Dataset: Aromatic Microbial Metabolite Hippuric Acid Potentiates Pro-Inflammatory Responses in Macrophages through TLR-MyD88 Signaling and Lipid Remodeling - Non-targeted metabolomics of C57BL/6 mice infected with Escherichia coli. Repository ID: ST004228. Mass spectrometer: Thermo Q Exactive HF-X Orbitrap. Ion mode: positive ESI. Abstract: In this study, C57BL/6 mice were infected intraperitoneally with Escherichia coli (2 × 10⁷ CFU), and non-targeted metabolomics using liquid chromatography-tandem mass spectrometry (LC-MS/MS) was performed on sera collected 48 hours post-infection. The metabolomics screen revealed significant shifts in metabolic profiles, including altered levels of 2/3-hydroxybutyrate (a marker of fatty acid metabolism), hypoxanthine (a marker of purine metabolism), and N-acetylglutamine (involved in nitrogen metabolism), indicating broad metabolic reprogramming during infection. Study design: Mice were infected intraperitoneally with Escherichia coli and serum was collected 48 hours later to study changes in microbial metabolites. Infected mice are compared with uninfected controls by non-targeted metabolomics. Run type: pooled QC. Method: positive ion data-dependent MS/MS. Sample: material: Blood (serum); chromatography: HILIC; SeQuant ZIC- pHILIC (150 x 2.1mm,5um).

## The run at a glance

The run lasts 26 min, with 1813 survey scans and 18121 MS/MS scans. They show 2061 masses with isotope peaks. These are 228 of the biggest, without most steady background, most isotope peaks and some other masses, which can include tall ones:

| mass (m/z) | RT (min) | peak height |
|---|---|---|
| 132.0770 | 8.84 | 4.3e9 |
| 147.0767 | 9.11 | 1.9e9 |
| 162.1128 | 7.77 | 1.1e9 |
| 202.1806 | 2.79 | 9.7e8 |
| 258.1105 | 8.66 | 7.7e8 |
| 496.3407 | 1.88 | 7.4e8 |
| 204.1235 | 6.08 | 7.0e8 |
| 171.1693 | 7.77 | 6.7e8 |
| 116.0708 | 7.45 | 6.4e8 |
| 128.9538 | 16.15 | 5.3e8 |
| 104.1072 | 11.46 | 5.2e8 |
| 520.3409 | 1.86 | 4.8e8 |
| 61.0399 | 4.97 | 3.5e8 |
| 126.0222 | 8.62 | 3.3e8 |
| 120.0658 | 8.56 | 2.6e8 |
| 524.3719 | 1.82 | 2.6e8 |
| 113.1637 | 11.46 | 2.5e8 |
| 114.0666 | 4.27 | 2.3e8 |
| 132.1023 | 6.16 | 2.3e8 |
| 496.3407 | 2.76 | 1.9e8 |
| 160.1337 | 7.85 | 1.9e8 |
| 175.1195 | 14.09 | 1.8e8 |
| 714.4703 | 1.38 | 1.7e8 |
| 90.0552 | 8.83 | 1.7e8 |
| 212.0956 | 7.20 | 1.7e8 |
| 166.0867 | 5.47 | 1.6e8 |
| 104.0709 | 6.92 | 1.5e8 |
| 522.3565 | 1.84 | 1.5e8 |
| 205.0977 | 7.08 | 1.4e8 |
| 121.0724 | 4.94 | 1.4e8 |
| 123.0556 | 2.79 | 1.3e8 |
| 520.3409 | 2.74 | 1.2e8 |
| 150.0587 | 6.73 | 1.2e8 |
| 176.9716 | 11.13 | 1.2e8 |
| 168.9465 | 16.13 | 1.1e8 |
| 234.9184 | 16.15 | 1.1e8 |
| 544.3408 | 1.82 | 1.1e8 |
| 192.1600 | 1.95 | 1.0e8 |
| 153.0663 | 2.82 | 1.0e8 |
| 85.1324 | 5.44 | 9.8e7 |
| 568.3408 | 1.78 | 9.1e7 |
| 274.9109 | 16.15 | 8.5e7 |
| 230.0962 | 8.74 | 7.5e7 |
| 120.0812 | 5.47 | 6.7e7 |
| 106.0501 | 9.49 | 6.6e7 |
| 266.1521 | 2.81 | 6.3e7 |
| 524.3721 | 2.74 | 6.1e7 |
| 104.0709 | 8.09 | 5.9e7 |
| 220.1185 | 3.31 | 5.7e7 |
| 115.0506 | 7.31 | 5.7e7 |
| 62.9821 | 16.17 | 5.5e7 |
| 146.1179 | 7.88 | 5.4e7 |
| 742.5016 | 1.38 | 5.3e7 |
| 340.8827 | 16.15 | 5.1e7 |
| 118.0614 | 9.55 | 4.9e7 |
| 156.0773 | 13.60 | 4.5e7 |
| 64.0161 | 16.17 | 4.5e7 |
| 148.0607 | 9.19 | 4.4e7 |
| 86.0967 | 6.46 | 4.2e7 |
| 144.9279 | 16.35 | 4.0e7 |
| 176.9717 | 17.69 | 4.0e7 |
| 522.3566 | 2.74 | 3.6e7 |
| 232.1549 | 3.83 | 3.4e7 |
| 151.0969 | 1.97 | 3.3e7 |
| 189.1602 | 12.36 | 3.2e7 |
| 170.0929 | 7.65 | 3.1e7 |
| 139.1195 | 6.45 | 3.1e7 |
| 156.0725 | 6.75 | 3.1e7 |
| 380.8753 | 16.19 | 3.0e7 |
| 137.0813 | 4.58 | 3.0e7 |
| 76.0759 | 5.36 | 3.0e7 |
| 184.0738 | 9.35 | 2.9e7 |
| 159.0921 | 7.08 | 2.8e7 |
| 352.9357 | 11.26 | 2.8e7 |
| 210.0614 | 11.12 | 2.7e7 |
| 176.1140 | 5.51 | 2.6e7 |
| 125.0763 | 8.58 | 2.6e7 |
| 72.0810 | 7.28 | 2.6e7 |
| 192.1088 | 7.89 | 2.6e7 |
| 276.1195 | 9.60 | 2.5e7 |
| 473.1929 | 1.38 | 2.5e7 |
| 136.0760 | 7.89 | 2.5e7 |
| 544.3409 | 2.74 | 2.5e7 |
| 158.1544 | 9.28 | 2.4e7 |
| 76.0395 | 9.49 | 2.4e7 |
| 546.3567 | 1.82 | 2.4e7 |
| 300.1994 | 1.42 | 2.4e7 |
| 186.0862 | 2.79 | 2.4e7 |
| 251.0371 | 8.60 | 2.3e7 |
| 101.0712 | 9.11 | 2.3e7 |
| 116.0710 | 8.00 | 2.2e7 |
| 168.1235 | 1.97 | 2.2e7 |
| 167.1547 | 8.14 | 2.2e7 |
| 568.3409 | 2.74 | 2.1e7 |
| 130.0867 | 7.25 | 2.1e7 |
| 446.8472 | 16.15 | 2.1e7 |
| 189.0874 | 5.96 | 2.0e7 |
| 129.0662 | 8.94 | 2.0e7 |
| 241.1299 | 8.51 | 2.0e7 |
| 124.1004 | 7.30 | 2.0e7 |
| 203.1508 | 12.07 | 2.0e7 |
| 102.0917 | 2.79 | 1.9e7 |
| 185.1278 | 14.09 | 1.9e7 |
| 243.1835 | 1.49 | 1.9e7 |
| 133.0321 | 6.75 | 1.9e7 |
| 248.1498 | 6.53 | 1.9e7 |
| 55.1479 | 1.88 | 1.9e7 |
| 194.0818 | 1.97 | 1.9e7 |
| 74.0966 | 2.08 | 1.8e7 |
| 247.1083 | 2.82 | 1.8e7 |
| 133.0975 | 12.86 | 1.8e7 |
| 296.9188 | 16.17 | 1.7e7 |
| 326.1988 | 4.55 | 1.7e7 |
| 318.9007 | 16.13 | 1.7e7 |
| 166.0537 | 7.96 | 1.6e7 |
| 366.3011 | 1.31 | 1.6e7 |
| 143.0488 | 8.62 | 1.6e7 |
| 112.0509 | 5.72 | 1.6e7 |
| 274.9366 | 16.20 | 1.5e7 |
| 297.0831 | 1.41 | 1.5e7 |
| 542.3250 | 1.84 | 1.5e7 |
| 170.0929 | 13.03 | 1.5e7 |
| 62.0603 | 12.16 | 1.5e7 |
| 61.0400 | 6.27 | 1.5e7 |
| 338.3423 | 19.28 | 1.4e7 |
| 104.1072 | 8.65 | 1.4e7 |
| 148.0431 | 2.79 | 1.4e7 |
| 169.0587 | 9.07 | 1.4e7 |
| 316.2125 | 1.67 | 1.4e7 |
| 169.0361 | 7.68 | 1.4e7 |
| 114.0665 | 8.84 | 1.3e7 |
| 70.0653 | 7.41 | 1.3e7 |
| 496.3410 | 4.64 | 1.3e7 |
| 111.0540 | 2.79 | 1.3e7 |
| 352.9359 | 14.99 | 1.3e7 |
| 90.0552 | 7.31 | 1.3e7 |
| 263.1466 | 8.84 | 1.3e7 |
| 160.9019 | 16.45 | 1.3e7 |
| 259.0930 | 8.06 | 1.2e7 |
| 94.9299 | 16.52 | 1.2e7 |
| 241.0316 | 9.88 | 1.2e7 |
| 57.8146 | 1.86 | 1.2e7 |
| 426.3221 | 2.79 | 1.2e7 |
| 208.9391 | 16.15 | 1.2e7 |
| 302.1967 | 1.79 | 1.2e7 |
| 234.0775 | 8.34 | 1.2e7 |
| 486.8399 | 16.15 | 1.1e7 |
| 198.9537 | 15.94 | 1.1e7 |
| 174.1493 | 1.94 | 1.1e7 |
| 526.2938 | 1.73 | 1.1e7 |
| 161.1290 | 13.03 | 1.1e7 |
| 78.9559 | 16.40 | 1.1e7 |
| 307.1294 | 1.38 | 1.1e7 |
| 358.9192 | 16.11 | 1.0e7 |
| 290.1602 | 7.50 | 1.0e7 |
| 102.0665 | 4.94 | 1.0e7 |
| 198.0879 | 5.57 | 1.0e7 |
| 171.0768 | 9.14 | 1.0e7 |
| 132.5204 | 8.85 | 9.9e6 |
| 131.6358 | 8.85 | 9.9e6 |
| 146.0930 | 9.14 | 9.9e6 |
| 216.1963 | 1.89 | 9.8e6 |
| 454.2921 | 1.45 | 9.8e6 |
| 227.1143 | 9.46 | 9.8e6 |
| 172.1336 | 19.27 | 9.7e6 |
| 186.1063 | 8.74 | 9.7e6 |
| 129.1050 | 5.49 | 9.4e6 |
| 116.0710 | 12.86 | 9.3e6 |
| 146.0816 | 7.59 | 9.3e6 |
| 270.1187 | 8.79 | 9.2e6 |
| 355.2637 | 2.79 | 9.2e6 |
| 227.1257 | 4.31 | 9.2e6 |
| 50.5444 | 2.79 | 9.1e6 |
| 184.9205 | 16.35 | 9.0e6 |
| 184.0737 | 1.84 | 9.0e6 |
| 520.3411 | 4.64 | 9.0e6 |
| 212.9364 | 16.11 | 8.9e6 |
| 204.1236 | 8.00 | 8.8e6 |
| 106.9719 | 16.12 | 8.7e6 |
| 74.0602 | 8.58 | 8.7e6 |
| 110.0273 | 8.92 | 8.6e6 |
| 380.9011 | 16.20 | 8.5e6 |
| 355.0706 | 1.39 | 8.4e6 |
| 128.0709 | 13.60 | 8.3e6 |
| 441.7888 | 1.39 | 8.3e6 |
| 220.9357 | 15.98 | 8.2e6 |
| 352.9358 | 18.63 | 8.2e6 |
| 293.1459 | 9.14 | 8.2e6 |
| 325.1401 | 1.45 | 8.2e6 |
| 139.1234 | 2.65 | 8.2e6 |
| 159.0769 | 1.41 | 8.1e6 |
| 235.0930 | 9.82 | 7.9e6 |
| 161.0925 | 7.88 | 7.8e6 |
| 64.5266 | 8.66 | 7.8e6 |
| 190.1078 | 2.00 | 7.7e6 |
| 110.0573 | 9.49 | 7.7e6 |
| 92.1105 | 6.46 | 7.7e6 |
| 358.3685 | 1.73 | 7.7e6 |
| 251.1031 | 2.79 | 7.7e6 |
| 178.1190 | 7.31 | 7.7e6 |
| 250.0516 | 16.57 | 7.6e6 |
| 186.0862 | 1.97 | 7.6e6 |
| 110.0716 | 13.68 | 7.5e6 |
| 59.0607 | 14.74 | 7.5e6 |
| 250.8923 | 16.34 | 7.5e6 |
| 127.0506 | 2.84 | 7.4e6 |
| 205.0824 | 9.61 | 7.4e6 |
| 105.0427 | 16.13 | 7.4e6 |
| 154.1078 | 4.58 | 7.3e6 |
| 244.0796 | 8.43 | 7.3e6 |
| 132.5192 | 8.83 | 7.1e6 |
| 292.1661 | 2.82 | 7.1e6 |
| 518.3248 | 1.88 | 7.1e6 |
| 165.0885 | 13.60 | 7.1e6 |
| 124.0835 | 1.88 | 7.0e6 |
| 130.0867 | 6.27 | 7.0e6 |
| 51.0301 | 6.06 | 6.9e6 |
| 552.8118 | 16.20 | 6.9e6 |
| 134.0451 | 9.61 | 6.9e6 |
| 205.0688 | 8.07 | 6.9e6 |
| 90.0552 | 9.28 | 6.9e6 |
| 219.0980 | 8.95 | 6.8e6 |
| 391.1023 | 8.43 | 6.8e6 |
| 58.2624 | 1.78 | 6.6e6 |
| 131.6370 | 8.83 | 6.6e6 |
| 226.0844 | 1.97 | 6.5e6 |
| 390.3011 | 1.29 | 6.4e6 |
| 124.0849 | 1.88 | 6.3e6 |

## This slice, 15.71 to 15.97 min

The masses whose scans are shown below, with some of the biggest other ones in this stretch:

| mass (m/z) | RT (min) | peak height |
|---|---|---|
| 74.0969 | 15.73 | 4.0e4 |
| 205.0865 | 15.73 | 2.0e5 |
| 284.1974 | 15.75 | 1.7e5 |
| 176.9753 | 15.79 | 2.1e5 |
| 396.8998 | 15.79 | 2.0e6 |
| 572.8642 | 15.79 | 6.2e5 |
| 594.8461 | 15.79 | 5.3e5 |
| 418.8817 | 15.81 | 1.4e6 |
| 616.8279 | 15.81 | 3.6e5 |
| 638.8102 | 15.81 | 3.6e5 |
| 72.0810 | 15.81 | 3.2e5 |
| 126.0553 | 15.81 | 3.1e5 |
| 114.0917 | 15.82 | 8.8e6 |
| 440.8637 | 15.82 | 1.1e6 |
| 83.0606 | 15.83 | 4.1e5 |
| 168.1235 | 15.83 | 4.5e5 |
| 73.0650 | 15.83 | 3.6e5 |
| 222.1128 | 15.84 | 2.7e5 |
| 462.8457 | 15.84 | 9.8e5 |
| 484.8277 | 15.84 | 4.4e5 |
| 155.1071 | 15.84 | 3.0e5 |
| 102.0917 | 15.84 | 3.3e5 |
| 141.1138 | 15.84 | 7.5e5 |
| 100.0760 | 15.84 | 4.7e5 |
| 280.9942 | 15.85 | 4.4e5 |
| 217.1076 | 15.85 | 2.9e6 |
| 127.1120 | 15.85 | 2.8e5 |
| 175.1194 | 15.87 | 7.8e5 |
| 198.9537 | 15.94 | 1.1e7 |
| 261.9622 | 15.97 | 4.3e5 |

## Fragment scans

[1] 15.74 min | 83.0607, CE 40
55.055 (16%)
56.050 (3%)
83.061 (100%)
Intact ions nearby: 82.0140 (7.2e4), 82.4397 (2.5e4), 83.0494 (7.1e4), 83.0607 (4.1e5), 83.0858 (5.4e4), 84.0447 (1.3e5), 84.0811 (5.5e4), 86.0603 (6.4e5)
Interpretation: Likely formula C4H6N2 ([M+H]+, ion C4H7N2+).

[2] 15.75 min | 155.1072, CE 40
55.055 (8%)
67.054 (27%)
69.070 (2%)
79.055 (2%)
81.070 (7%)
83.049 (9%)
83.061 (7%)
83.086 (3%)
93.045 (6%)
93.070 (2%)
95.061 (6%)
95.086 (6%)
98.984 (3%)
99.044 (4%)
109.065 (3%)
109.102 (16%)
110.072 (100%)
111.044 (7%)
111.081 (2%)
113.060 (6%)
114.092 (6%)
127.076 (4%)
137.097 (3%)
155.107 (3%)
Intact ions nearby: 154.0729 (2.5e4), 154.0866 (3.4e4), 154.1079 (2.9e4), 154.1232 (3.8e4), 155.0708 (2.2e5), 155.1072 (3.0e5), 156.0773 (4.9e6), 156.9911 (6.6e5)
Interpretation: Likely formula C9H14O2 ([M+H]+, ion C9H15O2+).

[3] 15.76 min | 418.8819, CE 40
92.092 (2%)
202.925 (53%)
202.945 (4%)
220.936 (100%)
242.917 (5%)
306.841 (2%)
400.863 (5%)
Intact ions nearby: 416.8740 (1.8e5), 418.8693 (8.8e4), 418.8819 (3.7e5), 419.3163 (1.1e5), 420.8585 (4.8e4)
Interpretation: Reads as inorganic or metal-containing ion. Estimated probability 0.80.

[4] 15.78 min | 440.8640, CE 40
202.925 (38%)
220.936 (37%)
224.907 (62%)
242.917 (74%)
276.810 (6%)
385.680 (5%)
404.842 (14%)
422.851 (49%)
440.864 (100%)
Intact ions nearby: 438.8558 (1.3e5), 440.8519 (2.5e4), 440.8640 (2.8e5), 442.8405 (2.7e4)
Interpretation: Reads as inorganic or metal-containing ion. Estimated probability 0.80.

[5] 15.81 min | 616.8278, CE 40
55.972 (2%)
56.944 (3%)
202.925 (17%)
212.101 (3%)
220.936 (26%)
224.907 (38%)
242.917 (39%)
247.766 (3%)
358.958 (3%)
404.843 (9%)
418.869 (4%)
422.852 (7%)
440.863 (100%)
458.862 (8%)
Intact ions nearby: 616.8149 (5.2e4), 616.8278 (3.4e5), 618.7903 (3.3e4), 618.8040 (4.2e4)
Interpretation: Reads as inorganic or metal-containing ion. Estimated probability 0.80.

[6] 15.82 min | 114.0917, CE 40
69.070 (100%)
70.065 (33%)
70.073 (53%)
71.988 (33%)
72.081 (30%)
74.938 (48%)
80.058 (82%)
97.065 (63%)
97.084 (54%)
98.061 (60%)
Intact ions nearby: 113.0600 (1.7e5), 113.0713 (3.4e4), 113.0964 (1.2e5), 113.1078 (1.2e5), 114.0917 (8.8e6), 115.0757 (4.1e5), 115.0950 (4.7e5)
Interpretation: Likely formula C6H11NO ([M+H]+, ion C6H12NO+). Estimated probability 0.98.
Candidates for C6H11NO [M+H]+, with the chance of each:
  Caprolactam, OC1=NCCCCC1 (0.07)
  5-iminohexan-2-one, CC(=N)CCC(C)=O (0.03)
  other (0.90)
Assigned peaks:
  m/z 69.070 C5H9+ loss of CH3NO
  m/z 70.065 C4H8N+ loss of C2H4O
  m/z 72.081 C4H10N+ loss of C2H2O
  m/z 97.065 C6H9O+ loss of NH3
  m/z 98.061 C5H8NO+ loss of CH4

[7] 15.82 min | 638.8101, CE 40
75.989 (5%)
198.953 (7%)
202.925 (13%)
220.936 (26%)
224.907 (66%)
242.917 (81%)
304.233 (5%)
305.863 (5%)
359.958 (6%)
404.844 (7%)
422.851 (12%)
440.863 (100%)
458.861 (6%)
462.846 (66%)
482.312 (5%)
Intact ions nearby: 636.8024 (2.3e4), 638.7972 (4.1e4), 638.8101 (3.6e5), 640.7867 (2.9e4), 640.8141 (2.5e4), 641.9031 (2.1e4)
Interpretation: Reads as inorganic or metal-containing ion. Estimated probability 0.80.

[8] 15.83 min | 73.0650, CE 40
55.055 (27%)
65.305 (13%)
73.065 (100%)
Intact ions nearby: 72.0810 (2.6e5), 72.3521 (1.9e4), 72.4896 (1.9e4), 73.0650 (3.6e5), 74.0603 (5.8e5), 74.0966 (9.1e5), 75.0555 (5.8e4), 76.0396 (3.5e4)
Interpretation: Composition C4H9O+; not identified further. Possibly formed in the source. Estimated probability 0.98.
Assigned peaks:
  m/z 55.055 C4H7+ loss of H2O
  m/z 73.065 C4H9O+ precursor

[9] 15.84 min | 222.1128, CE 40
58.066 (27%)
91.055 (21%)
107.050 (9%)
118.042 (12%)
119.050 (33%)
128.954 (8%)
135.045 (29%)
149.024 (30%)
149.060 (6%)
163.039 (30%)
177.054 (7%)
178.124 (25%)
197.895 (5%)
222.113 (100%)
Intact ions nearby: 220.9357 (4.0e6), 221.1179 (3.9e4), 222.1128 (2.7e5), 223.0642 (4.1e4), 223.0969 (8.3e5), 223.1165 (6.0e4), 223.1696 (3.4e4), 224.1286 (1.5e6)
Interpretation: Composition C12H16NO3+; not identified further. Estimated probability 1.00.
Candidates for C12H16NO3 [M]+, with the chance of each:
  C[N+](C)(C)CC(=O)c1ccc(C(=O)O)cc1 (in silico) (0.09)
  C[N+](C)(C)C(C(=O)O)C(=O)c1ccccc1 (in silico) (0.07)
  other (0.84)
Assigned peaks:
  m/z 58.066 C3H8N+
  m/z 91.055 C7H7+
  m/z 107.050 C7H7O+
  m/z 118.042 C8H6O+•
  m/z 119.050 C8H7O+
  m/z 135.045 C8H7O2+ loss of C4H9NO
  m/z 149.024 C8H5O3+ loss of C4H11N
  m/z 149.060 C9H9O2+ loss of C3H7NO
  m/z 163.039 C9H7O3+ loss of C3H9N
  m/z 178.124 C11H16NO+ loss of CO2
  m/z 222.113 C12H16NO3+ precursor

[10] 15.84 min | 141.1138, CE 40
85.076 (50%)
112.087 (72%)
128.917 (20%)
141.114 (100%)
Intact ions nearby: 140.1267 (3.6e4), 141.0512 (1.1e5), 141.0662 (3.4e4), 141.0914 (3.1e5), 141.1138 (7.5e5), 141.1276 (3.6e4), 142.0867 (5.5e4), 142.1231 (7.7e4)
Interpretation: [M+H]+ of C6H12N4; best candidate, uncertain: Methenamine, C1N2CN3CN1CN(C2)C3. Estimated probability 0.66.
Candidates for C6H12N4 [M+H]+, with the chance of each:
  Methenamine, C1N2CN3CN1CN(C2)C3 (0.66)
  N=C1C(N)CN2CCCN12 (0.05)
  1,3,5,7-tetrazatricyclo[5.1.1.13,5]decane, C1N2CN1CN1CN(C1)C2 (0.04)
  other (0.25)
Assigned peaks:
  m/z 85.076 C4H9N2+ loss of C2H4N2
  m/z 112.087 C5H10N3+ loss of CH3N
  m/z 141.114 C6H13N4+ precursor

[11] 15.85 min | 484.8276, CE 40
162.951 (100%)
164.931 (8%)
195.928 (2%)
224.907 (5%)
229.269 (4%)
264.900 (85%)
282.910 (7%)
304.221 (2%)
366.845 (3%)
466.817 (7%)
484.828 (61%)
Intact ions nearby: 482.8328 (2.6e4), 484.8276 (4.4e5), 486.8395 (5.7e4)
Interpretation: Reads as inorganic or metal-containing ion. Estimated probability 0.80.

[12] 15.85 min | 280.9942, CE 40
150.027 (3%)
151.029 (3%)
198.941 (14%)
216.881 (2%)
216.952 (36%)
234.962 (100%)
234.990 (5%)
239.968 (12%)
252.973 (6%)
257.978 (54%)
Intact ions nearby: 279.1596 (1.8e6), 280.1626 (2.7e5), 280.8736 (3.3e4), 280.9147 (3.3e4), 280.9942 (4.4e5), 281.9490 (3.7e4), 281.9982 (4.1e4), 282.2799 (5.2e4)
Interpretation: Reads as inorganic or metal-containing ion. Estimated probability 0.80.

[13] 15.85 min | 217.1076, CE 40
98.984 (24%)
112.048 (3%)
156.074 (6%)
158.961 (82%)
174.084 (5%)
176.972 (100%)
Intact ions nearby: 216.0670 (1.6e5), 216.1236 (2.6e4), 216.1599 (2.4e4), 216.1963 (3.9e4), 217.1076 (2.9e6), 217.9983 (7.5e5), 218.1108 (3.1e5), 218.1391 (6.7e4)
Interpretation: Composition C10H17O5+; not identified further. This ion alone may not settle the call. Some main peaks are unassigned, so the spectrum may be mixed.

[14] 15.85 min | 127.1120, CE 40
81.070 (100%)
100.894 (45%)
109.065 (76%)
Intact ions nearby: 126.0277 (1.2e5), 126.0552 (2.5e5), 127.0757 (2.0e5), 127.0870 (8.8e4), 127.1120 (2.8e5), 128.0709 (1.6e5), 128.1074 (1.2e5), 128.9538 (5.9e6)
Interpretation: Composition C8H15O+; not identified further. The spectrum may be mixed.

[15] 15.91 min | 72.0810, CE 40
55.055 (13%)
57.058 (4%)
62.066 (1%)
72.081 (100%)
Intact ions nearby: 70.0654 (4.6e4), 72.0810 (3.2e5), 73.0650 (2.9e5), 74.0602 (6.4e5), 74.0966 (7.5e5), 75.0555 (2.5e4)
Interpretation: Composition C4H10N+; not identified further. Possibly formed in the source. Estimated probability 1.00.
Assigned peaks:
  m/z 55.055 C4H7+ loss of NH3
  m/z 72.081 C4H10N+ precursor

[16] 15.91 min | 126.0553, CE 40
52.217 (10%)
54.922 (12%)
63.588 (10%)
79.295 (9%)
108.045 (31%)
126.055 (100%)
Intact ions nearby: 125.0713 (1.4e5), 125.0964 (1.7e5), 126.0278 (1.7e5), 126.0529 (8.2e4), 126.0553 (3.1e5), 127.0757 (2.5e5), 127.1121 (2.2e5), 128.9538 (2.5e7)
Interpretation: Ion formula probably C6H8NO2+. This ion alone may not settle the call. The spectrum may be mixed.

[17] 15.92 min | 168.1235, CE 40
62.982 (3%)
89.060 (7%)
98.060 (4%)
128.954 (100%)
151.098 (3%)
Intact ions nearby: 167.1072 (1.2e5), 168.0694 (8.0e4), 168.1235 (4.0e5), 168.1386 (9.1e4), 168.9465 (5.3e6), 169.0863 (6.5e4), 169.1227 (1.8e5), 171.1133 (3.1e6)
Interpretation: Composition C6H18NO4+; not identified further. This scan alone may not settle the call. Some main peaks are unassigned, so the spectrum may be mixed.

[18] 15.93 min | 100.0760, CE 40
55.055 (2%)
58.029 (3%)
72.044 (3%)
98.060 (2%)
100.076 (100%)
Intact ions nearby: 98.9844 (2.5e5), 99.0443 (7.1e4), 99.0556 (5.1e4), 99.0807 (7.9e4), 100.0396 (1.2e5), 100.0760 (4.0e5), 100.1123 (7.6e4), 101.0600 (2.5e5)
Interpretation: Composition C5H10NO+; not identified further. Estimated probability 0.99.
Assigned peaks:
  m/z 55.055 C4H7+ loss of CH3NO
  m/z 58.029 C2H4NO+ loss of C3H6
  m/z 72.044 C3H6NO+ loss of C2H4
  m/z 100.076 C5H10NO+ precursor

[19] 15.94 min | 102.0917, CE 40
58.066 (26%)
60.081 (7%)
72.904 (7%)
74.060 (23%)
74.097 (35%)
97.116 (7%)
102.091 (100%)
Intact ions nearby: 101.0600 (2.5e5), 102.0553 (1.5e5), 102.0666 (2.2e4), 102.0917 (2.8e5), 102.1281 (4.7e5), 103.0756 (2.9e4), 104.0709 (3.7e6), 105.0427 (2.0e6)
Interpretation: Composition C5H12NO+; not identified further. Estimated probability 0.94.
Assigned peaks:
  m/z 58.066 C3H8N+ loss of C2H4O
  m/z 60.081 C3H10N+ loss of C2H2O
  m/z 74.060 C3H8NO+ loss of C2H4
  m/z 74.097 C4H12N+ loss of CO
  m/z 102.091 C5H12NO+ precursor

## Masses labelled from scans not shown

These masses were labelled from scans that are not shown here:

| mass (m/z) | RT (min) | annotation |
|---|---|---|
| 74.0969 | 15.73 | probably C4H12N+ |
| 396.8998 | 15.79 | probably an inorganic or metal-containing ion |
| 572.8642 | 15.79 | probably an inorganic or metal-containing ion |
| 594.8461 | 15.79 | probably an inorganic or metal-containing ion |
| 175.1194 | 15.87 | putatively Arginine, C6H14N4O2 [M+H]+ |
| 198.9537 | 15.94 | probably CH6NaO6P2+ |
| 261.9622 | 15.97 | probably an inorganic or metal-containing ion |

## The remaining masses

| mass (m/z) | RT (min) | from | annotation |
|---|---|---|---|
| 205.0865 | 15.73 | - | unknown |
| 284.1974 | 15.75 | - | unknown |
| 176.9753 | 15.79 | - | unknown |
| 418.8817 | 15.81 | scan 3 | probably an inorganic or metal-containing ion |
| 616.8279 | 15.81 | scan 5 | probably an inorganic or metal-containing ion |
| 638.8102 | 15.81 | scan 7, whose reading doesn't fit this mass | unknown |
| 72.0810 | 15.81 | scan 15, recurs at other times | C4H10N+ (perhaps background, or a peak's tail) |
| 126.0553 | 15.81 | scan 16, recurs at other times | tentatively C6H8NO2+ (the spectrum may be mixed) (perhaps background, or a peak's tail) |
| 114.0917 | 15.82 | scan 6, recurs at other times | probably C6H11NO [M+H]+ (perhaps background, or a peak's tail) |
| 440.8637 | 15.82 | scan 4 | probably an inorganic or metal-containing ion |
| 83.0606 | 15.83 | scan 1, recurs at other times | probably C4H6N2 [M+H]+ (perhaps background, or a peak's tail) |
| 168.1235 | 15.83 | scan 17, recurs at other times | probably C6H18NO4+ (the spectrum may be mixed) (perhaps background, or a peak's tail) |
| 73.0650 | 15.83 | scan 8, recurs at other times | probably C4H9O+ (perhaps background, or a peak's tail) |
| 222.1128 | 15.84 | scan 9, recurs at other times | C12H16NO3+ (perhaps background, or a peak's tail) |
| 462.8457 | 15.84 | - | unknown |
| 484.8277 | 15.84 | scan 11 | probably an inorganic or metal-containing ion |
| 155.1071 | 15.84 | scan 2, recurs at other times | probably C9H14O2 [M+H]+ (perhaps background, or a peak's tail) |
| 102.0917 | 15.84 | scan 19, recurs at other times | C5H12NO+ (perhaps background, or a peak's tail) |
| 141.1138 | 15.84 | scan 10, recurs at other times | tentatively Methenamine, C6H12N4 [M+H]+, usually a lab contaminant (perhaps background, or a peak's tail) |
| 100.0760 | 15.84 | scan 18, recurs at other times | C5H10NO+ (perhaps background, or a peak's tail) |
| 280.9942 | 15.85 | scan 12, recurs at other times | probably an inorganic or metal-containing ion (perhaps background, or a peak's tail) |
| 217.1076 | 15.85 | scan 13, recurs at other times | probably C10H17O5+ (the spectrum may be mixed) (perhaps background, or a peak's tail) |
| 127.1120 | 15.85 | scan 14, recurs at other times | probably C8H15O+ (the spectrum may be mixed) (perhaps background, or a peak's tail) |